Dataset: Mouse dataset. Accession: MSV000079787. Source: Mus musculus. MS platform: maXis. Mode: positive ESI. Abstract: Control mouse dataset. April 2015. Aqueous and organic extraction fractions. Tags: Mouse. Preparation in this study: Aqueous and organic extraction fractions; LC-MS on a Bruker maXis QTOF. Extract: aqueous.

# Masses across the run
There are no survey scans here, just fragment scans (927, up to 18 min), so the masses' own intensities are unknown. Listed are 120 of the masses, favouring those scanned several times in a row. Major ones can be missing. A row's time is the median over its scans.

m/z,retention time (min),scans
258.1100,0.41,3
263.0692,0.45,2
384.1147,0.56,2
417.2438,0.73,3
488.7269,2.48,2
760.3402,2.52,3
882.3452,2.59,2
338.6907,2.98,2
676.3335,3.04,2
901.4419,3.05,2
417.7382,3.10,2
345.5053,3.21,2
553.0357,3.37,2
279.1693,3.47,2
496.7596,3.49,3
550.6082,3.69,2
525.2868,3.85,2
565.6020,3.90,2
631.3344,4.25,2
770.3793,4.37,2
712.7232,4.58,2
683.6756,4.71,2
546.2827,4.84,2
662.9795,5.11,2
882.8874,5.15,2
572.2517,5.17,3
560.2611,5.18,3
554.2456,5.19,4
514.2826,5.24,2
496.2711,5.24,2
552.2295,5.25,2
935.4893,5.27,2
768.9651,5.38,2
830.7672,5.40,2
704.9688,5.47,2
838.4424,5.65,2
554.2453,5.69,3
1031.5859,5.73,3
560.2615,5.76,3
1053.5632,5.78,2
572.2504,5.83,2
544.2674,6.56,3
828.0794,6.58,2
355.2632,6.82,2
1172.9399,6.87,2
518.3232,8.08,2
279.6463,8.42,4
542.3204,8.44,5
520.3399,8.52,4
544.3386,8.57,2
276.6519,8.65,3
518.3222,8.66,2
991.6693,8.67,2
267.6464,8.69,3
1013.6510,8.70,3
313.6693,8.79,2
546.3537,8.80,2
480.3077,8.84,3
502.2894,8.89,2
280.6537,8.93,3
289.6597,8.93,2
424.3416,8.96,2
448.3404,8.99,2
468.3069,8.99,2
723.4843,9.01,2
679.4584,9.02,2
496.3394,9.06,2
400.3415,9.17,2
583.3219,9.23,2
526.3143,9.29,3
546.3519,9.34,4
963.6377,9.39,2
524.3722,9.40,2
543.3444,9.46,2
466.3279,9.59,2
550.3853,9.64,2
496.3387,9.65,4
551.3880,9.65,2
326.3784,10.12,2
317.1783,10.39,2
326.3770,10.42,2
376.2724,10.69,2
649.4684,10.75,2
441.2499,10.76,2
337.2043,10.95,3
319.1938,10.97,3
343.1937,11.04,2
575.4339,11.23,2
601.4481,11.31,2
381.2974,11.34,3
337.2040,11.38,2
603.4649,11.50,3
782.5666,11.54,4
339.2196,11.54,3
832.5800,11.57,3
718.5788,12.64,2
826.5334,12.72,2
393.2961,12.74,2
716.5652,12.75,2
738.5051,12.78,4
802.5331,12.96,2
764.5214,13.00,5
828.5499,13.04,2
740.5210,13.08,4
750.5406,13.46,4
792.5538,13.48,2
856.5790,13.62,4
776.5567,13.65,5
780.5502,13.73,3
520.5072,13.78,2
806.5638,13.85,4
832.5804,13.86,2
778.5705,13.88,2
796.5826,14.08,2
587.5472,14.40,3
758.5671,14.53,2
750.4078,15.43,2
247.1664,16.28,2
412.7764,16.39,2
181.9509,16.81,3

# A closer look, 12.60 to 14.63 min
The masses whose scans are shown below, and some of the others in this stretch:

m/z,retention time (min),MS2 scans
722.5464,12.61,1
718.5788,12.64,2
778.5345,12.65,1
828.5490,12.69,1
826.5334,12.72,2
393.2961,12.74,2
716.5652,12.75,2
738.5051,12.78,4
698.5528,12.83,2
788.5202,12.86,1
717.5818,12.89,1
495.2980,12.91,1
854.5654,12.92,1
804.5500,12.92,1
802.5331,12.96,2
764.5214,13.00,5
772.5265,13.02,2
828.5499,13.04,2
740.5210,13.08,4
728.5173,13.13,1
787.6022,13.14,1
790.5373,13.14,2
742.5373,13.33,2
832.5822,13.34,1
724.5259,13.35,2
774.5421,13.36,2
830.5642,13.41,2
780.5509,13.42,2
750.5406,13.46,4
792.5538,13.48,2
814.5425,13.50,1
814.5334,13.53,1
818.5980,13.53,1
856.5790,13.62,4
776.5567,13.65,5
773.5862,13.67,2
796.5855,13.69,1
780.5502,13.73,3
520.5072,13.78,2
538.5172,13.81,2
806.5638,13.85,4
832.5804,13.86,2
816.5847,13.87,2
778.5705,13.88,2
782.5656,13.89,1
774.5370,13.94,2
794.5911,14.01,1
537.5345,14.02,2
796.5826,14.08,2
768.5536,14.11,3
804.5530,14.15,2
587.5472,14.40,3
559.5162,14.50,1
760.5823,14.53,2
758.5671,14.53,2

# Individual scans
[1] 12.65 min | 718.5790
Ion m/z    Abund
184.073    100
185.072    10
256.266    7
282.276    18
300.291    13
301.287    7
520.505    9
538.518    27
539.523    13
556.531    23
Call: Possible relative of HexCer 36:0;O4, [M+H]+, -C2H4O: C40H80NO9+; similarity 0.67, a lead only. Neutral losses: C6H10O5 to 556.531, C6H12O6 to 538.518.

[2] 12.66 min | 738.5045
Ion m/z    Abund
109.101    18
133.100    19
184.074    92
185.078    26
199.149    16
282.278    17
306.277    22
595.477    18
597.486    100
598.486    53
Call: Best ion formula, uncertain: C41H73NO8P+.
Peaks:
  109.101 = C8H13+
  133.100 = C10H13+
  184.074 = C5H15NO4P+
  199.149 = C15H19+
  282.278 = C18H36NO+
  306.277 = C20H36NO+
  597.486 = C39H65O4+

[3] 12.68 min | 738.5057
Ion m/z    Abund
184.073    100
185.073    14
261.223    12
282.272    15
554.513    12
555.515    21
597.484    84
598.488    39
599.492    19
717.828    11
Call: Best ion formula, uncertain: C41H73NO8P+.
Peaks:
  184.073 = C5H15NO4P+
  261.223 = C18H29O+
  554.513 = C34H68NO4+
  555.515 = C38H67O2+

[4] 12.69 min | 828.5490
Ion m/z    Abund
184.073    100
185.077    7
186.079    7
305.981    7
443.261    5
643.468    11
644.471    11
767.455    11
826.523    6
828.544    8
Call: Lipid PC 40:9 (C48H78NO8P, [M+H]+); chains and positions are not fixed.
Peaks:
  184.073 = C5H15NO4P+
  828.544 = C48H79NO8P+ precursor

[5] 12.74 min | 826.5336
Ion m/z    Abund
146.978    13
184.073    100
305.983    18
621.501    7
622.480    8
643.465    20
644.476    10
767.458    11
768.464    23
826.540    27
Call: Best ion formula, uncertain: C48H77NO8P+.
Peaks:
  184.073 = C5H15NO4P+
  644.476 = C39H67NO4P+
  767.458 = C45H68O8P+
  768.464 = C44H67NO8P+
  826.540 = C48H77NO8P+ precursor

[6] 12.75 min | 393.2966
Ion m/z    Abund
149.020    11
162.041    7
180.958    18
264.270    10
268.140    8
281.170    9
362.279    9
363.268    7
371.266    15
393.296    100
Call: Best ion formula, uncertain: C22H42NaO4+. The call may need more than this one scan.

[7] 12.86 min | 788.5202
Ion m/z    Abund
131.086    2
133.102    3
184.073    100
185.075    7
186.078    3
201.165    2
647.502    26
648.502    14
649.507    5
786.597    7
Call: The ion is C45H75NO8P+.
Peaks:
  184.073 = C5H15NO4P+
  647.502 = C43H67O4+

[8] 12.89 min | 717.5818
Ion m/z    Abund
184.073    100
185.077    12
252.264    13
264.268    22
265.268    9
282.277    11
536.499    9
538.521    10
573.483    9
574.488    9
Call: Likely the lipid SM 35:1;O2 (C40H81N2O6P, [M+H]+). A better scan would help confirm this.
Peaks:
  184.073 = C5H15NO4P+
  264.268 = C18H34N+
  282.277 = C18H36NO+
  538.521 = C34H68NO3+

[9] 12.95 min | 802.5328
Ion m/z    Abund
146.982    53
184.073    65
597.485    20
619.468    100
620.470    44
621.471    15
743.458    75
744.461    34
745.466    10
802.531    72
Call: Ion C44H78NNaO8P+, likely [M+Na]+ of C44H78NO8P; structure open. Likely class: Glycerophospholipids.
Peaks:
  146.982 = C2H5NaO4P+
  743.458 = C41H69NaO8P+
  802.531 = C44H78NNaO8P+ precursor

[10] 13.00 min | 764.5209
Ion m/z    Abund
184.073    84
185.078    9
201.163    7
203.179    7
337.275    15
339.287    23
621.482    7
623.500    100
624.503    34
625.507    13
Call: The ion is C43H75NO8P+.
Peaks:
  184.073 = C5H15NO4P+
  201.163 = C15H21+
  203.179 = C15H23+
  337.275 = C21H37O3+
  339.287 = C21H39O3+

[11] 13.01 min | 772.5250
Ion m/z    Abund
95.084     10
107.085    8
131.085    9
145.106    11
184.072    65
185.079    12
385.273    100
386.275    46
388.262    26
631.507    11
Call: The ion is C45H75NO7P+.
Peaks:
  107.085 = C8H11+
  131.085 = C10H11+
  184.072 = C5H15NO4P+
  631.507 = C43H67O3+

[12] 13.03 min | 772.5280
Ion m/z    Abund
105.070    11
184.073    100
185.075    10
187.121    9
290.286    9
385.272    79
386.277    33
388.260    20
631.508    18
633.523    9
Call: Best ion formula, uncertain: C45H75NO7P+.
Peaks:
  105.070 = C8H9+
  184.073 = C5H15NO4P+
  290.286 = C20H36N+
  631.508 = C43H67O3+
  633.523 = C43H69O3+

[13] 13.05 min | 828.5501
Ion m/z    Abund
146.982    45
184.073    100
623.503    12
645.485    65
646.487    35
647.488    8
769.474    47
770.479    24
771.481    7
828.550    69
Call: Best ion formula, uncertain: C46H80NNaO8P+.
Peaks:
  146.982 = C2H5NaO4P+
  769.474 = C43H71NaO8P+
  828.550 = C46H80NNaO8P+ precursor

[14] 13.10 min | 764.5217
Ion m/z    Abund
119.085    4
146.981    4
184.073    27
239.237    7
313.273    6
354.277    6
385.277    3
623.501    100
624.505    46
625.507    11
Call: The ion is C43H75NO8P+.

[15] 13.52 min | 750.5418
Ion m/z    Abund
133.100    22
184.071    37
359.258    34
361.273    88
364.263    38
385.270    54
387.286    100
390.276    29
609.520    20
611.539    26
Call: The ion is C43H77NO7P+.
Peaks:
  133.100 = C10H13+
  359.258 = C23H35O3+
  361.273 = C23H37O3+
  387.286 = C25H39O3+
  611.539 = C41H71O3+

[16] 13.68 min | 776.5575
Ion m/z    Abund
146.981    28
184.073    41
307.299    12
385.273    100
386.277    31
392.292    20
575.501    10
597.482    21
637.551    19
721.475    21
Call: The ion is C45H79NO7P+.
Peaks:
  184.073 = C5H15NO4P+
  307.299 = C21H39O+
  575.501 = C37H67O4+

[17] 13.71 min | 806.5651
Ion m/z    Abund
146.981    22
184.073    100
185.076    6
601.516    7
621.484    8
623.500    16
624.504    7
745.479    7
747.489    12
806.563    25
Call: Ion C46H81NO8P+, likely [M+H]+ of C46H80NO8P; structure open. Likely class: Glycerophospholipids.
Peaks:
  184.073 = C5H15NO4P+
  601.516 = C39H69O4+
  747.489 = C43H72O8P+
  806.563 = C46H81NO8P+ precursor

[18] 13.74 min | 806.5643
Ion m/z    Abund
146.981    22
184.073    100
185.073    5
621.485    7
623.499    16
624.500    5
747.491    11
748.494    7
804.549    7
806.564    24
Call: Ion C46H81NO8P+, likely [M+H]+ of C46H80NO8P; structure open. Likely class: Glycerophospholipids.
Peaks:
  184.073 = C5H15NO4P+
  747.491 = C43H72O8P+
  748.494 = C42H71NO8P+
  806.564 = C46H81NO8P+ precursor

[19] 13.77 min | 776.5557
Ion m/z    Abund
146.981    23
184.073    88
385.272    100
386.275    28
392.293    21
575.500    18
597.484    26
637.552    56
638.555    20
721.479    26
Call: The ion is C45H79NO7P+.
Peaks:
  184.073 = C5H15NO4P+
  575.500 = C37H67O4+
  637.552 = C43H73O3+

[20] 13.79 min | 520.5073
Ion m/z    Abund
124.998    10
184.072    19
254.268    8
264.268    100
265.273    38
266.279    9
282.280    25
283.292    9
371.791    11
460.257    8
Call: Cer 18:1;O2/16:0, C34H67NO3, [M+H-H2O]+; ceramide by its class-specific fragments.
Peaks:
  264.268 = C18H34N+
  282.280 = C18H36NO+

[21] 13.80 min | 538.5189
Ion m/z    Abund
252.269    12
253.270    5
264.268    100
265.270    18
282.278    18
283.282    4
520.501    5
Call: Comes out with scan 20, and the two masses fit one molecule, C34H67NO3, as [M+H-H2O]+ there and [M+H]+ here. Cer 18:1;O2/16:0, C34H67NO3, [M+H]+; ceramide by its class-specific fragments.
Peaks:
  252.269 = C17H34N+
  264.268 = C18H34N+
  282.278 = C18H36NO+

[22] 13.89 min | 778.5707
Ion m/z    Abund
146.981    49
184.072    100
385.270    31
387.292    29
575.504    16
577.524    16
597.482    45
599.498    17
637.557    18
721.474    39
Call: The ion is C45H81NO7P+.
Peaks:
  184.072 = C5H15NO4P+
  575.504 = C37H67O4+
  637.557 = C43H73O3+

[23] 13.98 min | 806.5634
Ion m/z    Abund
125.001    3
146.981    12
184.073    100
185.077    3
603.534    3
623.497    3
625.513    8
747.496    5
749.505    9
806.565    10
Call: Ion C46H81NO8P+, likely [M+H]+ of C46H80NO8P; structure open. Likely class: Glycerophospholipids.
Peaks:
  184.073 = C5H15NO4P+
  747.496 = C43H72O8P+
  749.505 = C43H74O8P+
  806.565 = C46H81NO8P+ precursor

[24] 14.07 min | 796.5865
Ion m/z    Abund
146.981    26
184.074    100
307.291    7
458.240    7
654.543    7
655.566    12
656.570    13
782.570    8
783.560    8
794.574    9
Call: The ion is C45H83NO8P+.
Peaks:
  184.074 = C5H15NO4P+
  655.566 = C43H75O4+
  656.570 = C39H79NO4P+
  782.570 = C44H81NO8P+

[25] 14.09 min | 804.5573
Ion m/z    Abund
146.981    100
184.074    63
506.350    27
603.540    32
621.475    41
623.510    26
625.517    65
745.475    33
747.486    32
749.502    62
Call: Tentatively the lipid PC 36:4 (C44H80NO8P, [M+Na]+). This ion alone may not settle the call.
Peaks:
  146.981 = C2H5NaO4P+
  745.475 = C41H71NaO8P+
  747.486 = C41H73NaO8P+
  749.502 = C41H75NaO8P+

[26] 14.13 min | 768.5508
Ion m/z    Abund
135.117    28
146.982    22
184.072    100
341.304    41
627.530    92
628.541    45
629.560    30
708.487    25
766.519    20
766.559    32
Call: The ion is C43H79NO8P+.
Peaks:
  135.117 = C10H15+
  184.072 = C5H15NO4P+
  341.304 = C21H41O3+
  627.530 = C41H71O4+
  628.541 = C37H75NO4P+

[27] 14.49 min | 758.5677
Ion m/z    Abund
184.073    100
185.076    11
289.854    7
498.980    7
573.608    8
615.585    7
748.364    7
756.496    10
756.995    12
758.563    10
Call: [M+H]+ of PC 34:2, C42H80NO8P (rule-based lipid annotation). Only the total of carbons and double bonds is known.
Peaks:
  184.073 = C5H15NO4P+
  758.563 = C42H81NO8P+ precursor

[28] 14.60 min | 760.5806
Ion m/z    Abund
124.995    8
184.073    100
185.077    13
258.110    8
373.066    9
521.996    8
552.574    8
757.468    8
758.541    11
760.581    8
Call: Lipid PC 34:1 (C42H82NO8P, [M+H]+); chains and positions are not fixed.
Peaks:
  184.073 = C5H15NO4P+
  552.574 = C36H74NO2+
  760.581 = C42H83NO8P+ precursor

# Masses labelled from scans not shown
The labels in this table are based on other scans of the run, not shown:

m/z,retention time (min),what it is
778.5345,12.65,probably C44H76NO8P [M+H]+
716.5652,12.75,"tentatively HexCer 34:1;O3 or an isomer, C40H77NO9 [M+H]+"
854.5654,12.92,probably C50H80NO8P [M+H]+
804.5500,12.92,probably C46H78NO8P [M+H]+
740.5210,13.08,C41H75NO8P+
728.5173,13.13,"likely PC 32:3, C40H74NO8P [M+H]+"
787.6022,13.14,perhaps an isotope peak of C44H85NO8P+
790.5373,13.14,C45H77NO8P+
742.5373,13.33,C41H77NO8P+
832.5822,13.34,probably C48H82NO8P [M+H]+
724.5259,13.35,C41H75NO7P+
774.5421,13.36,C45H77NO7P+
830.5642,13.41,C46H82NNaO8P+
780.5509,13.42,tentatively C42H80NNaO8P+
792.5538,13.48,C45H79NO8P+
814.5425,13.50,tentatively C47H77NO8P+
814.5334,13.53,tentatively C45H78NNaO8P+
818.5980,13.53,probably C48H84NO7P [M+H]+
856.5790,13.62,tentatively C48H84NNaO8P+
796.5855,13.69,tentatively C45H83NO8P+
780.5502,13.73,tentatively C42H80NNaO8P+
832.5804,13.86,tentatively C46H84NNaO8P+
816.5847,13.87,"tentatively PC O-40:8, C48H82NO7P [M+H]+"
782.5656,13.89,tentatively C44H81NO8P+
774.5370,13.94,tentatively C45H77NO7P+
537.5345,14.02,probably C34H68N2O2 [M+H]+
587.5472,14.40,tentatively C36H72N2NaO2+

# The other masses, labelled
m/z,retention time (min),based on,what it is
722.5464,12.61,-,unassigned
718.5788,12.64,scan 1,unassigned
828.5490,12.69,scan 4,"PC 40:9, C48H78NO8P [M+H]+"
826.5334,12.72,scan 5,tentatively C48H77NO8P+
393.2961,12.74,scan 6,tentatively C22H42NaO4+
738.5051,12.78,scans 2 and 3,tentatively C41H73NO8P+
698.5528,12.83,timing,probably [M+H-H2O]+ of the molecule that gives 716.5652 (tentatively HexCer 34:1;O3 or an isomer)
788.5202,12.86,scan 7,C45H75NO8P+
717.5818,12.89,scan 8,"likely SM 35:1;O2, C40H81N2O6P [M+H]+"
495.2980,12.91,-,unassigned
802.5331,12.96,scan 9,probably C44H78NO8P [M+Na]+
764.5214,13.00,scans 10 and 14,C43H75NO8P+
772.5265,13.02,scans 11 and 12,C45H75NO7P+
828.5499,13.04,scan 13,tentatively C46H80NNaO8P+
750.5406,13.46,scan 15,C43H77NO7P+
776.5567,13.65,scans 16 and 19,C45H79NO7P+
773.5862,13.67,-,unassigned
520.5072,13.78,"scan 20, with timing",probably [M+H-H2O]+ of the molecule that gives 538.5172 (Cer 18:1;O2/16:0)
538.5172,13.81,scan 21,"Cer 18:1;O2/16:0, C34H67NO3 [M+H]+"
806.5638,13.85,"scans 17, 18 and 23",probably C46H80NO8P [M+H]+
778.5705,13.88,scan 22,C45H81NO7P+
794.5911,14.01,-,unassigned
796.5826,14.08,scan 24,C45H83NO8P+
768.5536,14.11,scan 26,C43H79NO8P+
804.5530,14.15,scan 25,"tentatively PC 36:4, C44H80NO8P [M+Na]+"
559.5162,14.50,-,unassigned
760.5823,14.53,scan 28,"PC 34:1, C42H82NO8P [M+H]+"
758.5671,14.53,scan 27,"PC 34:2, C42H80NO8P [M+H]+"

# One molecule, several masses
- At 12.75 min, 2 masses probably come from one molecule, tentatively HexCer 34:1;O3 or an isomer (C40H77NO9): 716.5652 [M+H]+ and 698.5528 [M+H-H2O]+.
- At 13.81 min, 2 masses probably come from one molecule, Cer 18:1;O2/16:0 (C34H67NO3): 538.5172 [M+H]+ and 520.5072 [M+H-H2O]+.